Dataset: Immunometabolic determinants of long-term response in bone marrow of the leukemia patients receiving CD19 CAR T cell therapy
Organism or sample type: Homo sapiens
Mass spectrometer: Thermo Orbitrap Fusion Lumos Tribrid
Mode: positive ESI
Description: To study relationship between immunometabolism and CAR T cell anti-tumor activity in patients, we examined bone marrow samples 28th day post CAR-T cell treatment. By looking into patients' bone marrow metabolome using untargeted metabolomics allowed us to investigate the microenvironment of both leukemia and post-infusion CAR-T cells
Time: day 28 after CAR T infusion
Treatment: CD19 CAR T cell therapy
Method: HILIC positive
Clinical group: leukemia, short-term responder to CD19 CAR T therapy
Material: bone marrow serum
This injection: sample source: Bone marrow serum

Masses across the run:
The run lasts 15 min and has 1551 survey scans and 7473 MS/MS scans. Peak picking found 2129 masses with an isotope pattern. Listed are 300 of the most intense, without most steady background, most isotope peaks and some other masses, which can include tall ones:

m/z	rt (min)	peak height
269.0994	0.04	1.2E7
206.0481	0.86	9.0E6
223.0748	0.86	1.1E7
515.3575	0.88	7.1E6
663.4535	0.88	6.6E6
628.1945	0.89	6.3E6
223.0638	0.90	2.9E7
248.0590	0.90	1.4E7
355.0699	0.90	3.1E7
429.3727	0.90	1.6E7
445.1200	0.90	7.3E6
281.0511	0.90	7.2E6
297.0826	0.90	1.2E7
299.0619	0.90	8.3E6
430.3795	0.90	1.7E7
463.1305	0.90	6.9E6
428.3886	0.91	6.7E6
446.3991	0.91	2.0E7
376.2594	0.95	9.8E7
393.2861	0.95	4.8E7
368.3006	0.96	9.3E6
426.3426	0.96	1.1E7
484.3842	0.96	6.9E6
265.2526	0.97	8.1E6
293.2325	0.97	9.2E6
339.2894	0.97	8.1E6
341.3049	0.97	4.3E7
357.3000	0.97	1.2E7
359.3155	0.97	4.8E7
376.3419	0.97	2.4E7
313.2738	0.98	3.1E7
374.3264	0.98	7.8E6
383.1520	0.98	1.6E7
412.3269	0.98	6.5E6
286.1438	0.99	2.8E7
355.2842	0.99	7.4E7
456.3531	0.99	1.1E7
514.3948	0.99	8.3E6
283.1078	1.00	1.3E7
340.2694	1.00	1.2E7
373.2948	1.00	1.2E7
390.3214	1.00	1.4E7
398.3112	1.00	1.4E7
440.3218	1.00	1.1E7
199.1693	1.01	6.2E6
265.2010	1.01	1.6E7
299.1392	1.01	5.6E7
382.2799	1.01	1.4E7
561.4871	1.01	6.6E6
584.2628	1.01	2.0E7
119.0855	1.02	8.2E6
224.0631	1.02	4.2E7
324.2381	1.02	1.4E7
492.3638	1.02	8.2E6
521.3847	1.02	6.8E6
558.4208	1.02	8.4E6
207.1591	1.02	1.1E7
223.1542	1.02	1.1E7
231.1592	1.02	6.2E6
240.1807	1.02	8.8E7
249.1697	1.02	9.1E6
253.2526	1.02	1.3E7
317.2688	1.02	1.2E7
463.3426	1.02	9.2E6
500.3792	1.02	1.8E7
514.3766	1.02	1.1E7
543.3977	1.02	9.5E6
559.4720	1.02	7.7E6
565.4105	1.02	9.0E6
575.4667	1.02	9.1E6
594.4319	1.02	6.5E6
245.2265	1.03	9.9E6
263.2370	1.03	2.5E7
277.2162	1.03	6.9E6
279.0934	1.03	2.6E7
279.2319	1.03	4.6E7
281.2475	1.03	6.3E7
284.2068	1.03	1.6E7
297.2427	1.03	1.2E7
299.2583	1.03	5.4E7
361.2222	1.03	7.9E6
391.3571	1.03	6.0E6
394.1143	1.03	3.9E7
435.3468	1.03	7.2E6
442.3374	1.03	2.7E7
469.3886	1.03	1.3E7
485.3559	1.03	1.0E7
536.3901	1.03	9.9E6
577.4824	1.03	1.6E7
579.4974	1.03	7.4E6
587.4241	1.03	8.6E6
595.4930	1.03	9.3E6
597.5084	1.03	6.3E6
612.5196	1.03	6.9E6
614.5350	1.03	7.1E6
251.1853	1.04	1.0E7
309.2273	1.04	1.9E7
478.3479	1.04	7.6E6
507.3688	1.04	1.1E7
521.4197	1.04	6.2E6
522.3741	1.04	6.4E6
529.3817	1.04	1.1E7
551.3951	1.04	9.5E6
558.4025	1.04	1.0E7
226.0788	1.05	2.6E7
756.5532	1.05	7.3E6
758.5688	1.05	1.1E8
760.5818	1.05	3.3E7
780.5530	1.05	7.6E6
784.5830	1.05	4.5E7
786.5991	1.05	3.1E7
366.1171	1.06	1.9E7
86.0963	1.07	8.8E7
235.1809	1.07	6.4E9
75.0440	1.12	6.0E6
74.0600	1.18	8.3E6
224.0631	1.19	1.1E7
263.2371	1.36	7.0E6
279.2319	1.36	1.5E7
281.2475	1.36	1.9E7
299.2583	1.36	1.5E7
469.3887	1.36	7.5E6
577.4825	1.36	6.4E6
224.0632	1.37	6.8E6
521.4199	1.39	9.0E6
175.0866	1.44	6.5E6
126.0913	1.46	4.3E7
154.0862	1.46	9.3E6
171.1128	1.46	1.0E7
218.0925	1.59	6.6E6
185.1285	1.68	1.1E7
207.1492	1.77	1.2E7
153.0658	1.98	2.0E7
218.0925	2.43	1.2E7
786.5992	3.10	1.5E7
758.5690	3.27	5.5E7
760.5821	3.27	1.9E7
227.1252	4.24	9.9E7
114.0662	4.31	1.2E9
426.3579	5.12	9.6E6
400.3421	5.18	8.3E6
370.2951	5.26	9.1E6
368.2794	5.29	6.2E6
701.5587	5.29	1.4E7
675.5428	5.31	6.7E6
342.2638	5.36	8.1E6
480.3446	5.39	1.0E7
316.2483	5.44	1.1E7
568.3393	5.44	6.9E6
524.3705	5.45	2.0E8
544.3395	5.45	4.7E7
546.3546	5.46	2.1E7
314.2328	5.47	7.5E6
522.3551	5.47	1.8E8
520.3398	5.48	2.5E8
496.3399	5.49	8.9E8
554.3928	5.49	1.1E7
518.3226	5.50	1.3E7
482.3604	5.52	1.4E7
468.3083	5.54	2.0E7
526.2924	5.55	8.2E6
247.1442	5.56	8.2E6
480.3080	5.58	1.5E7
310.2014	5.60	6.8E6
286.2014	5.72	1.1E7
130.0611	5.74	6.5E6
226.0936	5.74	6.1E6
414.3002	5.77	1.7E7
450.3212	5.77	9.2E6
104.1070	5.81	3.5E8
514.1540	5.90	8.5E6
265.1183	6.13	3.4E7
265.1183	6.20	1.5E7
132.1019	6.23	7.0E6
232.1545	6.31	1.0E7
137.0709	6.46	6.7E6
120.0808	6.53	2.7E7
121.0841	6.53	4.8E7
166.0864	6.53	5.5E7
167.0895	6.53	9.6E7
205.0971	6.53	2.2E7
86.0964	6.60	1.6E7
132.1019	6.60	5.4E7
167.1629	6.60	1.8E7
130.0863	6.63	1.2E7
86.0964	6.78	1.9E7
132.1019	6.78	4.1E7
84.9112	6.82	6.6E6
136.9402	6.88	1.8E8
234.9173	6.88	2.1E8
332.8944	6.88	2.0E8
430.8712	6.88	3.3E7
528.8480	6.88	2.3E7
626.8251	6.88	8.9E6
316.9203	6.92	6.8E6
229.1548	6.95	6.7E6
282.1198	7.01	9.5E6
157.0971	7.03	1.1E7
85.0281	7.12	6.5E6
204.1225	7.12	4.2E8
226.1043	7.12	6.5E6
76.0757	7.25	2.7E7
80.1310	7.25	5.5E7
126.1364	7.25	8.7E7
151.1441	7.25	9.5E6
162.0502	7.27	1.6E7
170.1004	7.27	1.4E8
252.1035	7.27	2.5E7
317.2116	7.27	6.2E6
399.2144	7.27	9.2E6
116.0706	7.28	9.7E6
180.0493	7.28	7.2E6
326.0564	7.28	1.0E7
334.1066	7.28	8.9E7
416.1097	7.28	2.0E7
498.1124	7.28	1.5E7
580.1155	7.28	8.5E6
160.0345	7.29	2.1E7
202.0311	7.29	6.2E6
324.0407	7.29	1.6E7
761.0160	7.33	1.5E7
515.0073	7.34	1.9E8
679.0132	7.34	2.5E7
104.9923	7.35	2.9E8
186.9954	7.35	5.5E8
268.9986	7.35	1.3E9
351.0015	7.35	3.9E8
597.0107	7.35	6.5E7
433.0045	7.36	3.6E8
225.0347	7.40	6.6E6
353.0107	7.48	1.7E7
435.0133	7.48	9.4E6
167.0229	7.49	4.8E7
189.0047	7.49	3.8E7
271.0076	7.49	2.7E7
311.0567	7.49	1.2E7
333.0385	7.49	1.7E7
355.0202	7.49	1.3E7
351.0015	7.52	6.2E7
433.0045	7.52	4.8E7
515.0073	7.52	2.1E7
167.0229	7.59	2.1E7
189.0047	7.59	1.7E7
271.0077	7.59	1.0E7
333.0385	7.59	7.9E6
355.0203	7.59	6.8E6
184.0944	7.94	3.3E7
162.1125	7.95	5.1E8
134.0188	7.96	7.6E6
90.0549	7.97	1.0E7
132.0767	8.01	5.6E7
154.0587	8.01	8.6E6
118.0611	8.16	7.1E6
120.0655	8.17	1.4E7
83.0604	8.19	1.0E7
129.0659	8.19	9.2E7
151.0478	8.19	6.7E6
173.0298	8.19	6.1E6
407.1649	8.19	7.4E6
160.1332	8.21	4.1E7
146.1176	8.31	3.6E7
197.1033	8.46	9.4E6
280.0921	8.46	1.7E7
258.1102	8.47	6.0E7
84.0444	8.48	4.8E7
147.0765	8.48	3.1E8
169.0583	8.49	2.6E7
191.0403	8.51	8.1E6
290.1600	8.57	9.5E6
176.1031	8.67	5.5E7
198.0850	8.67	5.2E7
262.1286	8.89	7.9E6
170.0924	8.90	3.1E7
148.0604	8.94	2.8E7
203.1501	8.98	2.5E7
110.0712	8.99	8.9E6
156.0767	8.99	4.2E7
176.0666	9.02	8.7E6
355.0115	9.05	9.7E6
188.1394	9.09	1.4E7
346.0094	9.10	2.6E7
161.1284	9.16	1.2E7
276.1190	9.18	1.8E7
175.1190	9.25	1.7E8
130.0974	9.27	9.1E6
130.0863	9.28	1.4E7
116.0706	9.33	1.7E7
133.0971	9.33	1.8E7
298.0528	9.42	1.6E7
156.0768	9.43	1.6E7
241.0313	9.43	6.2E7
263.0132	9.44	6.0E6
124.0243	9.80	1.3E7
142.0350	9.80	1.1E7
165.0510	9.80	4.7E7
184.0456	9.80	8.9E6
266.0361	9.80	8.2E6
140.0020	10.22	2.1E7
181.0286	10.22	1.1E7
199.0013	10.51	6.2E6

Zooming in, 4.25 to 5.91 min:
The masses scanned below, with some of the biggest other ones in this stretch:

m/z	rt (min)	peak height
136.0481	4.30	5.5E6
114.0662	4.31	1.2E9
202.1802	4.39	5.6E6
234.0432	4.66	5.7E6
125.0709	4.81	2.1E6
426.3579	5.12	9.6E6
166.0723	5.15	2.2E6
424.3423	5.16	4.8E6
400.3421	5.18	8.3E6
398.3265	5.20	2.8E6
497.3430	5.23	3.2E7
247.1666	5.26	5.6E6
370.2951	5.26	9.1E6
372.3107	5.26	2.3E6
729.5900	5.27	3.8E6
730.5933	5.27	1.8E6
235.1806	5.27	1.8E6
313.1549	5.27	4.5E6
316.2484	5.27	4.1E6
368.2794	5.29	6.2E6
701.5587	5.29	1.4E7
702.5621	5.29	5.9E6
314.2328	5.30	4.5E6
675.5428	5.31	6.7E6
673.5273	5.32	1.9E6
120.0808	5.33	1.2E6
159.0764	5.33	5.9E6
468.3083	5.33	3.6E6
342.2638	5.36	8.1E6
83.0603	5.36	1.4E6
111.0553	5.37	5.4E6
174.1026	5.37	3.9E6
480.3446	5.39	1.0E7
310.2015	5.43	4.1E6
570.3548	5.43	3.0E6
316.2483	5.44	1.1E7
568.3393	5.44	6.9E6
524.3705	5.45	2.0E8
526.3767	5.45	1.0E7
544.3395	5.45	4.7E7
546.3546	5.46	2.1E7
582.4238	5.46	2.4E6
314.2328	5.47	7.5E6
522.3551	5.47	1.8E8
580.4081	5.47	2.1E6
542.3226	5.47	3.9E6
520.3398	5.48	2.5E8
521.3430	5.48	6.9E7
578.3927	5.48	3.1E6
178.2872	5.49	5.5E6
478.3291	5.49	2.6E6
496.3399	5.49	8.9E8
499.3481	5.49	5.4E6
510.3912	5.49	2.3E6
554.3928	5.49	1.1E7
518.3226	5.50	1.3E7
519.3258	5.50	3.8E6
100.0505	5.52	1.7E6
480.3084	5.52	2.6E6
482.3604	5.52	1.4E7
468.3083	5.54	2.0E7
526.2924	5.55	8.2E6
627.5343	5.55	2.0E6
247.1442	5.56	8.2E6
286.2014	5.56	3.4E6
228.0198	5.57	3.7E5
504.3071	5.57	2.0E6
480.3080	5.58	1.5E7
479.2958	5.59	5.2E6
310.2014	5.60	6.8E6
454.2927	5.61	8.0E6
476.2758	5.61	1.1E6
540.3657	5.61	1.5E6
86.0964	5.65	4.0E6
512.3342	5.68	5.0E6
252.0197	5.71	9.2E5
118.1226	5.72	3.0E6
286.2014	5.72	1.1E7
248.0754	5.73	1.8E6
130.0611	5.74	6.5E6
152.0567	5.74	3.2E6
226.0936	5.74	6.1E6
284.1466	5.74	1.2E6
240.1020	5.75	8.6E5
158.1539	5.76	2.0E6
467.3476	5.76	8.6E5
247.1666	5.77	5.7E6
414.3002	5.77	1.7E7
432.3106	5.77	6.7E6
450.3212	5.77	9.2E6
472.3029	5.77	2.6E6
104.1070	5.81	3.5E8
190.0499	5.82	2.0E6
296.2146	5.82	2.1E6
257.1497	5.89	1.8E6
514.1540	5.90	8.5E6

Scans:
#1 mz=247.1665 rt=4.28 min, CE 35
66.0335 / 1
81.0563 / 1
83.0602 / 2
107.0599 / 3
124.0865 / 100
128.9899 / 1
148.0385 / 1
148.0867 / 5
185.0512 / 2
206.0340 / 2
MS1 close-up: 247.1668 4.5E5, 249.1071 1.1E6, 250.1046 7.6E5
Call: Ion formula probably C12H19N6+. (p = 0.74)

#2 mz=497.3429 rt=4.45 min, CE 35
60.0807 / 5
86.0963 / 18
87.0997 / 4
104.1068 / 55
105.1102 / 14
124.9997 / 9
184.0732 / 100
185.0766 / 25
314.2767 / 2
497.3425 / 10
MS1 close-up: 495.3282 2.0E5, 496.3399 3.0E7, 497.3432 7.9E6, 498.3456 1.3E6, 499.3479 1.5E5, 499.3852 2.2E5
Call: Composition C24H51NO7P+; not identified further. The selected precursor is its M+1 isotope peak. (p = 0.98)

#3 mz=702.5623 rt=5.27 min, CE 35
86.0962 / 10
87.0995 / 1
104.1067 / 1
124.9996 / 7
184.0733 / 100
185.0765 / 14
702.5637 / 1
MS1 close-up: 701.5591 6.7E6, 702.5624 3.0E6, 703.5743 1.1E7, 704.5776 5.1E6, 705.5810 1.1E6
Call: Probably SM 34:2;O2, C39H77N2O6P, as [M+H]+. The selected precursor is its M+1 isotope peak. (p = 0.88)

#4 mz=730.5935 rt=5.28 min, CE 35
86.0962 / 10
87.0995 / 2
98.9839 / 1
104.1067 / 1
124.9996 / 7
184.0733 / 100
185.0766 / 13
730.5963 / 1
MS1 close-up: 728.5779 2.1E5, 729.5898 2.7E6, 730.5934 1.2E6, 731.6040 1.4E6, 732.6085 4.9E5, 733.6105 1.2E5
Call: [M+H]+ of SM 36:2;O2, C41H81N2O6P. The selected precursor is its M+1 isotope peak. (p = 0.91)

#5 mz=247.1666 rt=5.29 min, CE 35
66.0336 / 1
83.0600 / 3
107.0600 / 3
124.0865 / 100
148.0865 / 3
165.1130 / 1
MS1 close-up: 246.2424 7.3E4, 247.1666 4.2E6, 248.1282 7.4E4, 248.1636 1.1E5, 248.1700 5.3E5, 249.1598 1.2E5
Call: Ion formula probably C12H19N6+. (p = 0.74)

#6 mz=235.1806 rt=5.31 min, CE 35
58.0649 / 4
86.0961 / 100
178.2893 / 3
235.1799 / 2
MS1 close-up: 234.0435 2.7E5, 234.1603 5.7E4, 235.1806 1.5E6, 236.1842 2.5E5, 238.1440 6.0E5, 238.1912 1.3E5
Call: C14H23N2O+; most likely C14H22N2O as [M+H]+. No structure assigned. (p = 0.99)

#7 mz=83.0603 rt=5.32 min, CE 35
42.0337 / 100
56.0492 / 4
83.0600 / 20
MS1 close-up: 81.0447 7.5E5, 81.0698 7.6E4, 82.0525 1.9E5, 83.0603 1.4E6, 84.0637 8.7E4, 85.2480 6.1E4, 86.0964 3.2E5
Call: Composition C4H7N2+; not identified further. Possibly formed in the source. (p = 0.99)

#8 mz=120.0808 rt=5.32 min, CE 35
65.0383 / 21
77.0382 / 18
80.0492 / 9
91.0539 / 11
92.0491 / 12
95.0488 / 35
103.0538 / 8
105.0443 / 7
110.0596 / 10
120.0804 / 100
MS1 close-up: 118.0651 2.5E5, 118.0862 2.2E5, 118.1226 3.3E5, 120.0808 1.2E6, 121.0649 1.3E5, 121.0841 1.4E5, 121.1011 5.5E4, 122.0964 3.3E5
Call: Composition C8H10N+; not identified further. A better scan would help confirm this. (p = 0.98)

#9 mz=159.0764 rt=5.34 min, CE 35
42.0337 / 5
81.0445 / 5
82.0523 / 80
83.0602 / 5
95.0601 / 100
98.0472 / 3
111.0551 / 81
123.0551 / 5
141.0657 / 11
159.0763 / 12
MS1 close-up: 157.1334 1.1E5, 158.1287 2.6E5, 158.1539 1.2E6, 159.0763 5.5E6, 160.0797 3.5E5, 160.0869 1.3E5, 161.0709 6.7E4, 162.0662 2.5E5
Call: Tentatively 1-(1H-imidazol-4-yl)propane-1,2,3-triol, OCC(O)C(O)c1c[nH]cn1 (C6H10N2O3, [M+H]+). (p = 0.67).
Structure candidates for C6H10N2O3 [M+H]+, most likely first:
  1-(1H-imidazol-4-yl)propane-1,2,3-triol, OCC(O)C(O)c1c[nH]cn1: 67%
  1-(1H-imidazol-2-yl)propane-1,2,3-triol, OCC(O)C(O)c1ncc[nH]1: 3%
  something else: 30%

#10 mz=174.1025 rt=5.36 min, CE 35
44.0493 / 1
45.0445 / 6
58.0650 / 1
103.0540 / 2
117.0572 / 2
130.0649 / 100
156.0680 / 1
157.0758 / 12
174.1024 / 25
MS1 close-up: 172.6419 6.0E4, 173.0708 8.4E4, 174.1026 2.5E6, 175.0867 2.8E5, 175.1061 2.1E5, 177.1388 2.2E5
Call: Tentatively 2-(1H-indol-3-yl)ethanimidamide, N=C(N)Cc1c[nH]c2ccccc12 (C10H11N3, [M+H]+). (p = 0.70).
Structure candidates for C10H11N3 [M+H]+, most likely first:
  2-(1H-indol-3-yl)ethanimidamide, N=C(N)Cc1c[nH]c2ccccc12: 70%
  1,2-dihydroisoquinoline-1-carboximidamide, N=C(N)C1NC=Cc2ccccc21: 5%
  something else: 25%

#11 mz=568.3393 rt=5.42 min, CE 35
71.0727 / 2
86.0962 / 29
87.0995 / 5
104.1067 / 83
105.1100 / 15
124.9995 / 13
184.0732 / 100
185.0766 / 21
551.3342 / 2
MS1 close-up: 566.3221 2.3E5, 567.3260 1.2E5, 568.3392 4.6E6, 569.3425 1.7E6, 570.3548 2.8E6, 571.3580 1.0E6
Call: C30H51NO7P+; most likely C30H50NO7P as [M+H]+. No structure assigned. (p = 0.86)

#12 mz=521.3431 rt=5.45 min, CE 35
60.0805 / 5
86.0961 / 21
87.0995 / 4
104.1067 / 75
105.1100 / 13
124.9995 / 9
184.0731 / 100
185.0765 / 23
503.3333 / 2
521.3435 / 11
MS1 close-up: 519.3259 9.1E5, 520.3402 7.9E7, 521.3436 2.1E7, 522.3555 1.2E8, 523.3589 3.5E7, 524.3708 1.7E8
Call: Probably LPC 18:2, C26H50NO7P, as [M+H]+. The selected precursor is its M+1 isotope peak. (p = 0.83)

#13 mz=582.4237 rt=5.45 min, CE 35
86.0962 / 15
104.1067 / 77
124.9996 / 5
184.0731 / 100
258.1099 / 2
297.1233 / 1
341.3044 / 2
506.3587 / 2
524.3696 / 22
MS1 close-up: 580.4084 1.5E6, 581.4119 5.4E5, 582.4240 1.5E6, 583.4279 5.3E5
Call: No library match. Formula: undetermined. Small ions: 104.1067 C5H14NO+, 86.0962 C5H12N+. Often a marker: 104.1067 (choline); isomers are possible.

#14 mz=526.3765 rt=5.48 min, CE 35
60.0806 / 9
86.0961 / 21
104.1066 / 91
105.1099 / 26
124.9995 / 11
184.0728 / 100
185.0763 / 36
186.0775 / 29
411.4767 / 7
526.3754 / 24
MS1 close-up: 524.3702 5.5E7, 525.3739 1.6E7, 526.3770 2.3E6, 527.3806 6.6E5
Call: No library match. Formula: undetermined. Small ions: 104.1066 C5H14NO+, 86.0961 C5H12N+, 60.0806 C3H10N+. Often a marker: 104.1066 (choline); isomers are possible.

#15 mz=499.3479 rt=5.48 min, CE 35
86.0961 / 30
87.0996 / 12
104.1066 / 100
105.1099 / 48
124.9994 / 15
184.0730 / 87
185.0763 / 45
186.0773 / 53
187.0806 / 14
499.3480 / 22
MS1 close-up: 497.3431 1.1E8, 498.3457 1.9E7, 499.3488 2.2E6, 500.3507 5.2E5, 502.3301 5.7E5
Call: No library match. Formula: undetermined. Small ions: 104.1066 C5H14NO+, 86.0961 C5H12N+. Often a marker: 104.1066 (choline); isomers are possible.

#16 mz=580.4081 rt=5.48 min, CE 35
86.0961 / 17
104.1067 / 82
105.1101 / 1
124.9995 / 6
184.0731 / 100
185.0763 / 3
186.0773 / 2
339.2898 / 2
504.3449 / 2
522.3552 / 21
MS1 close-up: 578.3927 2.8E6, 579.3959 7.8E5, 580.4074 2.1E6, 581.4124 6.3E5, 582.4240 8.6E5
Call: Ion formula probably C28H59N3O7P+. (p = 0.74)

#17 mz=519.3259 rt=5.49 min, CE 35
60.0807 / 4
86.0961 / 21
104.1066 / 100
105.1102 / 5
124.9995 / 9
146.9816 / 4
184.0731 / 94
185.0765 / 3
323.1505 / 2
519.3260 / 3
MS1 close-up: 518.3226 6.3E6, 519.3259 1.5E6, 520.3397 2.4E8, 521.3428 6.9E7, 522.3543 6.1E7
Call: Probably LPC 18:3, C26H48NO7P, as [M+H]+. The selected precursor is its M+1 isotope peak. (p = 0.76)

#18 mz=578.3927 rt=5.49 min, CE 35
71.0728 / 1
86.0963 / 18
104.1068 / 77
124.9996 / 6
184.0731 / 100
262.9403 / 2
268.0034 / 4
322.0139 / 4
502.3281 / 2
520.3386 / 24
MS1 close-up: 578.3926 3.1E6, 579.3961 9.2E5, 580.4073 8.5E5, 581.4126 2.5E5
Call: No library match. Formula candidates: C28H57N3O7P+ 0.14. Small ions: 104.1068 C5H14NO+, 86.0963 C5H12N+. Often a marker: 104.1068 (choline); isomers are possible.

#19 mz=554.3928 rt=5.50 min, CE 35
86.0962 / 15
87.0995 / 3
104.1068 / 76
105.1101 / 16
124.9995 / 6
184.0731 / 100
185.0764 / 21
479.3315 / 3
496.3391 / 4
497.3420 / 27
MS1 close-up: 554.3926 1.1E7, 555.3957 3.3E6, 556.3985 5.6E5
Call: C26H57N3O7P+; most likely C26H53N2O7P as [M+NH4]+. No structure assigned. (p = 0.70)

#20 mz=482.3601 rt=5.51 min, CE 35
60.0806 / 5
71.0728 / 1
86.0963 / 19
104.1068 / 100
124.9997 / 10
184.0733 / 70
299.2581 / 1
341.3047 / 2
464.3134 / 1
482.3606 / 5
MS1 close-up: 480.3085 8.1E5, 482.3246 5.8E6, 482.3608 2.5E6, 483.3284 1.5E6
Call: Probably LPC O-16:0, C24H52NO6P, as [M+H]+. (p = 0.83) The spectrum may be mixed.

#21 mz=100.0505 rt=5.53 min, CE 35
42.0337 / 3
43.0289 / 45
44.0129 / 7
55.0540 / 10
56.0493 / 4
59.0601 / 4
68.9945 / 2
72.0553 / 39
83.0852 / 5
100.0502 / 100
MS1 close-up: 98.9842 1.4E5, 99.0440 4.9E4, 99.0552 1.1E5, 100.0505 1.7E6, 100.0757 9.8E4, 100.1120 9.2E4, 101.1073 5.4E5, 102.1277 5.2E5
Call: C3H6N3O+; most likely C3H5N3O as [M+H]+. No structure assigned. (p = 0.88)

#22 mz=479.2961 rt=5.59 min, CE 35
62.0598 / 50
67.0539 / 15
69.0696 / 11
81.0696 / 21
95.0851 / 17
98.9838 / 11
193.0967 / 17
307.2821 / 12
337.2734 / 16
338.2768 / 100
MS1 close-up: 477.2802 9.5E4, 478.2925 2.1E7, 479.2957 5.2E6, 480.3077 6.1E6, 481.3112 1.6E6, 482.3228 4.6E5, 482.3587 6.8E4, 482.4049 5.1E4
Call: Composition C23H45NO7P+; not identified further. The selected precursor is its M+1 isotope peak. (p = 0.95)

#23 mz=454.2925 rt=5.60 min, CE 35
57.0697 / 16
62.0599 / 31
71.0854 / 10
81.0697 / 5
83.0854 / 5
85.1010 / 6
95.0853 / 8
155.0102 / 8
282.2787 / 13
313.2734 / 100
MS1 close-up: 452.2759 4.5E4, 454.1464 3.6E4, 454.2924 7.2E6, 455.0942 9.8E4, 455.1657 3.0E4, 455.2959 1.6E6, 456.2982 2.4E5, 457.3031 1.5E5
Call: Level 3: LPE 16:0 | C21H44NO7P | [M+H]+. Branching and the place of the chain on the backbone are not determined.

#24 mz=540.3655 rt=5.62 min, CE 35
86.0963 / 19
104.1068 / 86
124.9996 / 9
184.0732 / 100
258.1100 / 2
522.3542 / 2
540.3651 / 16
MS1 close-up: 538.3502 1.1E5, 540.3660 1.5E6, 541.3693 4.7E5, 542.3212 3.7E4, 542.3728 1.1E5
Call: C26H55NO8P+; most likely C26H54NO8P as [M+H]+. No structure assigned. (p = 0.94)

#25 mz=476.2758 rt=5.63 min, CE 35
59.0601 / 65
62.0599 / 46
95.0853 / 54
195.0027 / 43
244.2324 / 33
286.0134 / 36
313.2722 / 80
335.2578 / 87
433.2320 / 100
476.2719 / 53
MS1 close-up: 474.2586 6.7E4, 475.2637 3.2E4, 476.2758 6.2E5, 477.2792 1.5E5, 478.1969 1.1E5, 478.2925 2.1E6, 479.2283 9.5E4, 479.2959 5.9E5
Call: Comes out with scan 23, and together they fit one molecule, C21H44NO7P, as [M+H]+ there and [M+Na]+ here. Without that clue: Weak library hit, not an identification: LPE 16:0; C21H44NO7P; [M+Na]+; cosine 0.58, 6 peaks. Formula: undetermined. Small ions: 95.0853 C7H11+, 62.0599 C2H8NO+, 59.0601 C2H7N2+.

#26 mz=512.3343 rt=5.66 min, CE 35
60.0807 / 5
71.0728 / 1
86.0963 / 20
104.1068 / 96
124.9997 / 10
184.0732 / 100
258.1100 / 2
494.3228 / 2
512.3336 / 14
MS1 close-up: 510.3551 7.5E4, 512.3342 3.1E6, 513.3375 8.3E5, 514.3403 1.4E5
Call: A weak lead: LPC 16:0;O, C24H50NO8P, [M+H]+. (p = 0.99)

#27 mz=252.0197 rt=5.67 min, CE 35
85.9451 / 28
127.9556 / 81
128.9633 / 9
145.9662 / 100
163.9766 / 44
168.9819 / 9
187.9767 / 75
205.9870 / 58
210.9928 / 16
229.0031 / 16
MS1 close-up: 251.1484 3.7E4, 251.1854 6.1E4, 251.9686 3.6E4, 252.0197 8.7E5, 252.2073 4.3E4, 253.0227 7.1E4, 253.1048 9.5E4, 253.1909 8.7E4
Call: Likely inorganic or metal-containing ion. (p = 0.80)

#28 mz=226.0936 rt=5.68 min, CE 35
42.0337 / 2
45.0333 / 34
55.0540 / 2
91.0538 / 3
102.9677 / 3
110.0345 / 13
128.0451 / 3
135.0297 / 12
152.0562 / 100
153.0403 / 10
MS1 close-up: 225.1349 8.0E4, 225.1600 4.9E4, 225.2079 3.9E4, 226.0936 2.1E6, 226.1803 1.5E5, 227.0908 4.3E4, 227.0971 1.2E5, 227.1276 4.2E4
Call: Formula C8H11N5O3, ion [M+H]+. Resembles Acyclovir (C(CO)OCn1cnc2c(=O)[nH]c(N)nc21) but not peak for peak; possibly an isomer.

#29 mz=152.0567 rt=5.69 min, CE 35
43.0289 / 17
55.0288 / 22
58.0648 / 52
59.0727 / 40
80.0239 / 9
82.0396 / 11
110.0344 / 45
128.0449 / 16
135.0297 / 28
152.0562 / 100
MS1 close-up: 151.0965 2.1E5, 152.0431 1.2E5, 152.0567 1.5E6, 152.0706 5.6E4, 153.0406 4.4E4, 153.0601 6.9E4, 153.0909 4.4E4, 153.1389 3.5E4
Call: Elutes with scan 28, whose fragments include this mass, so it may be a piece broken off in the ion source. Going by this scan only: Composition C5H6N5O+; not identified further. Possibly formed in the source. (p = 1.00)

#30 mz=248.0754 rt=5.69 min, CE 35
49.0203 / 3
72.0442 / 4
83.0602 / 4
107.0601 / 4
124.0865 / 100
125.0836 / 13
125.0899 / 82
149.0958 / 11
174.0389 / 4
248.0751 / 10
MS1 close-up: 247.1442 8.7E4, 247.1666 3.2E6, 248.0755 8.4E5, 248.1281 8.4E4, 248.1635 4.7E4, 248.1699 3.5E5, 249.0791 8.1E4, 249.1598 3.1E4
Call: Appears at about the same time as scan 28, and the two masses fit one molecule, C8H11N5O3, as [M+H]+ there and [M+Na]+ here. Tentatively Acyclovir, Nc1nc(O)c2ncn(COCCO)c2n1 (C8H11N5O3, [M+Na]+). (p = 0.68).
Structure candidates for C8H11N5O3 [M+Na]+, most likely first:
  Acyclovir, Nc1nc(O)c2ncn(COCCO)c2n1: 68%
  something else: 32%

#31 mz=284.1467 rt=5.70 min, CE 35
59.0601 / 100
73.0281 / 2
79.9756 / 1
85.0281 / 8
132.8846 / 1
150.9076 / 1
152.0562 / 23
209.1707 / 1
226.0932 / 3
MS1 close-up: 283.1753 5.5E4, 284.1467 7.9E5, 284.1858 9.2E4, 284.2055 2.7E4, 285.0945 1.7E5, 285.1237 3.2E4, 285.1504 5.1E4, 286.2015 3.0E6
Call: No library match. Formula: undetermined. Small ions: 85.0281 C4H5O2+, 59.0601 C2H7N2+.

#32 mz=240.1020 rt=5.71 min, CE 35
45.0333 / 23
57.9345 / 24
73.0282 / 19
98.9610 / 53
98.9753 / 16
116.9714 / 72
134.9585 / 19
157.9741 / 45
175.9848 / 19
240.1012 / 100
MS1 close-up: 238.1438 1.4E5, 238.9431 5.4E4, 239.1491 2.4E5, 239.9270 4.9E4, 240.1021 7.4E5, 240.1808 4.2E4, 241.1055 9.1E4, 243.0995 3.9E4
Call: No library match. Formula: undetermined. Small ions: 73.0282 C3H5O2+, 45.0333 C2H5O+.

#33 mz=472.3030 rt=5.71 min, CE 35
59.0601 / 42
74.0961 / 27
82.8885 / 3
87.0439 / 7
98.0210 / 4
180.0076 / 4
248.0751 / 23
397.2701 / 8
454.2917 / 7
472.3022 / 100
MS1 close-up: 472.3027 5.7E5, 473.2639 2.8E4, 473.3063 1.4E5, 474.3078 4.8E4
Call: Composition C26H43NNaO5+; not identified further.

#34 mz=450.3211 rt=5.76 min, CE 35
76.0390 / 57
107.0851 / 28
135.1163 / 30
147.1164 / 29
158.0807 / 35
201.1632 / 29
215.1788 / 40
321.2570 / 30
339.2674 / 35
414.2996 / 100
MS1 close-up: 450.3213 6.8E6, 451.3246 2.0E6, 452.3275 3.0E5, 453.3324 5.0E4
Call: Comes out with scan 33, and together they fit one molecule, C26H43NO5, as [M+Na]+ there and [M+H]+ here. Level 2: Glycoursodeoxycholic acid | C26H43NO5 | [M+H]+ | CC(CCC(=O)NCC(=O)O)C1CCC2C3C(O)CC4CC(O)CCC4(C)C3CCC12C Alternative with the same formula: glycodeoxycholic acid (CC(CCC(=O)NCC(=O)O)C1CCC2C3CCC4CC(O)CCC4(C)C3CC(O)C12C).

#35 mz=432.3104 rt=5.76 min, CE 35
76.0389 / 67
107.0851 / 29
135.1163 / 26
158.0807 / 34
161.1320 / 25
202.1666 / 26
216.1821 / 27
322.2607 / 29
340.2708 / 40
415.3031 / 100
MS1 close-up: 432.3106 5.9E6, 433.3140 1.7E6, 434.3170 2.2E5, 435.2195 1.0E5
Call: Ion formula probably C26H42NO4+. (p = 0.90) Likely class: Steroids and steroid derivatives.

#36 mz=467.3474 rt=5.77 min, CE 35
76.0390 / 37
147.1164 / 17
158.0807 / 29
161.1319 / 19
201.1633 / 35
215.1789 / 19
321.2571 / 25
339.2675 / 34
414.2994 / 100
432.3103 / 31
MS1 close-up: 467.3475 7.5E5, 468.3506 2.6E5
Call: Elutes with scan 34, and together they fit one molecule, C26H43NO5, as [M+H]+ there and [M+NH4]+ here. Likely Glycoursodeoxycholic acid, CC(CCC(=O)NCC(=O)O)C1CCC2C3C(O)CC4CC(O)CCC4(C)C3CCC12C or a close isomer (C26H43NO5, [M+NH4]+). (p = 0.81) Likely class: Steroids and steroid derivatives.

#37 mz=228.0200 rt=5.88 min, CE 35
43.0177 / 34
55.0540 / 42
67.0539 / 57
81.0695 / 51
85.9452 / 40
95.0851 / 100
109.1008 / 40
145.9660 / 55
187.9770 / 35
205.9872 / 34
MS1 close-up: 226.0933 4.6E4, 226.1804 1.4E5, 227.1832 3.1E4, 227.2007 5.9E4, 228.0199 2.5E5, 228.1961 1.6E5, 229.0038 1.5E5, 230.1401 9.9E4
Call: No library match. Formula: undetermined.

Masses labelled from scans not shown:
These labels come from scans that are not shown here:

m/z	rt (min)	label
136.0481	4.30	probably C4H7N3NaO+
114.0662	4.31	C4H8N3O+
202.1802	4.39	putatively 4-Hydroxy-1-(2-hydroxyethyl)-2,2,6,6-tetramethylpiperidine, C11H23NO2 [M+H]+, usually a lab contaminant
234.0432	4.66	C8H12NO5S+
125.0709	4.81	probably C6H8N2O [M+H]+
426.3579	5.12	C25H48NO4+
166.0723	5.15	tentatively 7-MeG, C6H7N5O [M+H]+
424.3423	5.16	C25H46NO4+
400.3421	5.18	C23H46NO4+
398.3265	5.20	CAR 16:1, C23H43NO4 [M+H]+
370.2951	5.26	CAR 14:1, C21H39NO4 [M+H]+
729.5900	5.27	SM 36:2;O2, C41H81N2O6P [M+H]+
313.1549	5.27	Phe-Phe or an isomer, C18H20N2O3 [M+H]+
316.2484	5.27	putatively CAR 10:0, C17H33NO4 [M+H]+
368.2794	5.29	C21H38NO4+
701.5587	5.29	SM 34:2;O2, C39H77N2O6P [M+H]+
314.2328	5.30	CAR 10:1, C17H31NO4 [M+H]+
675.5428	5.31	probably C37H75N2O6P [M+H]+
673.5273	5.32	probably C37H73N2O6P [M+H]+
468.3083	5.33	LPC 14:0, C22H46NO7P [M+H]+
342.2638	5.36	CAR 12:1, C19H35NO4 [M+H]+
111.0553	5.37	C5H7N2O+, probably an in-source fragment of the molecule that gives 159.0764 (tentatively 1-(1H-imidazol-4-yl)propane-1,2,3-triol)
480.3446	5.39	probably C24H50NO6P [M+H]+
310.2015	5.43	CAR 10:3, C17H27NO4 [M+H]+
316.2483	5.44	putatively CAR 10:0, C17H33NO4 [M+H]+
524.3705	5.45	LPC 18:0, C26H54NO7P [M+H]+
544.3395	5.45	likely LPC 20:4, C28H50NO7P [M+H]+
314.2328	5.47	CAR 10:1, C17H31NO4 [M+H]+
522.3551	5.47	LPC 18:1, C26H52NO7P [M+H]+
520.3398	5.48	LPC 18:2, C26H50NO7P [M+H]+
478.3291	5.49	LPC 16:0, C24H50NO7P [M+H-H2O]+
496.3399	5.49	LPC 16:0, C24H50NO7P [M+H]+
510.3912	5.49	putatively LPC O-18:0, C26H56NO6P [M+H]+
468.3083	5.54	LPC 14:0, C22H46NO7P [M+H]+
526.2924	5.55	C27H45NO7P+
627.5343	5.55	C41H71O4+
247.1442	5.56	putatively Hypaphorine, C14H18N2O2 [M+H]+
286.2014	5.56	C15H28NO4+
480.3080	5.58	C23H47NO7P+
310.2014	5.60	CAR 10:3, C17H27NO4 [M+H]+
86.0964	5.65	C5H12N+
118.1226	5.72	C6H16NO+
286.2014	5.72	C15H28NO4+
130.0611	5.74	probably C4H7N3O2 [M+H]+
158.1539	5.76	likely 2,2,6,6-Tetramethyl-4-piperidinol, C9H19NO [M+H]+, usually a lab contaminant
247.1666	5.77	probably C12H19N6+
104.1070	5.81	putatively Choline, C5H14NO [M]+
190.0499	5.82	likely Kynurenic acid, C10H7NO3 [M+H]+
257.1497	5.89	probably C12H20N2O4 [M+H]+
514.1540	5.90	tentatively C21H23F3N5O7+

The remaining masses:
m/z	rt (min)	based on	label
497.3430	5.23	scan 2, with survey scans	probably an isotope peak of 496.3397
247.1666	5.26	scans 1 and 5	tentatively C12H19N6+
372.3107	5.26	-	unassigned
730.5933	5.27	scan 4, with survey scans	probably an isotope peak of 729.5900
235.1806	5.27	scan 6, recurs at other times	probably C14H22N2O [M+H]+ (perhaps background, or a peak's tail)
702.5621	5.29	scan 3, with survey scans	probably an isotope peak of 701.5587
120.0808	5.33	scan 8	probably C8H10N+
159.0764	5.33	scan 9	tentatively 1-(1H-imidazol-4-yl)propane-1,2,3-triol, C6H10N2O3 [M+H]+
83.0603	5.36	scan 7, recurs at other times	C4H7N2+ (perhaps background, or a peak's tail)
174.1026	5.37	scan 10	tentatively 2-(1H-indol-3-yl)ethanimidamide, C10H11N3 [M+H]+
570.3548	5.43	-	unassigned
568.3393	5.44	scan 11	probably C30H50NO7P [M+H]+
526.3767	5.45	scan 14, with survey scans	probably an isotope peak of 524.3705
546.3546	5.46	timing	probably [M+Na]+ of the molecule that gives 524.3705 (LPC 18:0)
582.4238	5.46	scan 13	unassigned
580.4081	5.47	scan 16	tentatively C28H59N3O7P+
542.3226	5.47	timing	probably [M+Na]+ of the molecule that gives 520.3398 (LPC 18:2)
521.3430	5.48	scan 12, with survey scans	probably an isotope peak of 520.3398
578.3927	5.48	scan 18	unassigned
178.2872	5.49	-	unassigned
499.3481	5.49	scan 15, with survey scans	probably an isotope peak of 496.3399
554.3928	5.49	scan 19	probably C26H53N2O7P [M+NH4]+
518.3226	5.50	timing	probably [M+Na]+ of the molecule that gives 496.3399 (LPC 16:0)
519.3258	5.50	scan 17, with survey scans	probably an isotope peak of 518.3226
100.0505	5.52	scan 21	probably C3H5N3O [M+H]+
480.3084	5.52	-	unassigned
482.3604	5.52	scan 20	likely LPC O-16:0, C24H52NO6P [M+H]+ (the spectrum may be mixed)
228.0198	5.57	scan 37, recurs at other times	unassigned (perhaps background, or a peak's tail)
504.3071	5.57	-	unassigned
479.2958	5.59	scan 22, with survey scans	probably an isotope peak of 478.2925
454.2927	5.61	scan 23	LPE 16:0, C21H44NO7P [M+H]+
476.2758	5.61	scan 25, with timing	probably [M+Na]+ of the molecule that gives 454.2927 (LPE 16:0)
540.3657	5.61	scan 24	probably C26H54NO8P [M+H]+
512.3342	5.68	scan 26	tentatively LPC 16:0;O, C24H50NO8P [M+H]+
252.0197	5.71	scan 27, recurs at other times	probably an inorganic or metal-containing ion (perhaps background, or a peak's tail)
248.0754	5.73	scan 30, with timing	probably [M+Na]+ of the molecule that gives 226.0936 (tentatively Acyclovir or an isomer)
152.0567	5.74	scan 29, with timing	C5H6N5O+, probably an in-source fragment of the molecule that gives 226.0936 (tentatively Acyclovir or an isomer)
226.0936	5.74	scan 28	tentatively Acyclovir or an isomer, C8H11N5O3 [M+H]+
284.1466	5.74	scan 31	unassigned
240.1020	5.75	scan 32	unassigned
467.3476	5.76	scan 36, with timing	probably [M+NH4]+ of the molecule that gives 450.3212 (putatively Glycoursodeoxycholic acid or an isomer)
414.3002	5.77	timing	probably [M+H-2H2O]+ of the molecule that gives 450.3212 (putatively Glycoursodeoxycholic acid or an isomer)
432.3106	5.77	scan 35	tentatively C26H42NO4+
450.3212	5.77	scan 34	putatively Glycoursodeoxycholic acid or an isomer, C26H43NO5 [M+H]+
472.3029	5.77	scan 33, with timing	probably [M+Na]+ of the molecule that gives 450.3212 (putatively Glycoursodeoxycholic acid or an isomer)
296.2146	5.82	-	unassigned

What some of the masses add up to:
- At 5.33 min, 2 masses probably come from one molecule, tentatively 1-(1H-imidazol-4-yl)propane-1,2,3-triol (C6H10N2O3): 159.0764 [M+H]+ and 111.0553 fragment.
- At 5.45 min, 2 masses probably come from one molecule, LPC 18:0 (C26H54NO7P): 524.3705 [M+H]+ and 546.3546 [M+Na]+.
- At 5.48 min, 2 masses probably come from one molecule, LPC 18:2 (C26H50NO7P): 520.3398 [M+H]+ and 542.3226 [M+Na]+.
- At 5.49 min, 2 masses probably come from one molecule, LPC 16:0 (C24H50NO7P): 496.3399 [M+H]+ and 518.3226 [M+Na]+.
- At 5.61 min, 2 masses probably come from one molecule, LPE 16:0 (C21H44NO7P): 454.2927 [M+H]+ and 476.2758 [M+Na]+.
- At 5.74 min, 3 masses probably come from one molecule, tentatively Acyclovir or an isomer (C8H11N5O3): 226.0936 [M+H]+, 248.0754 [M+Na]+ and 152.0567 fragment.
- At 5.77 min, 4 masses probably come from one molecule, putatively Glycoursodeoxycholic acid or an isomer (C26H43NO5): 450.3212 [M+H]+, 472.3029 [M+Na]+, 467.3476 [M+NH4]+ and 414.3002 [M+H-2H2O]+.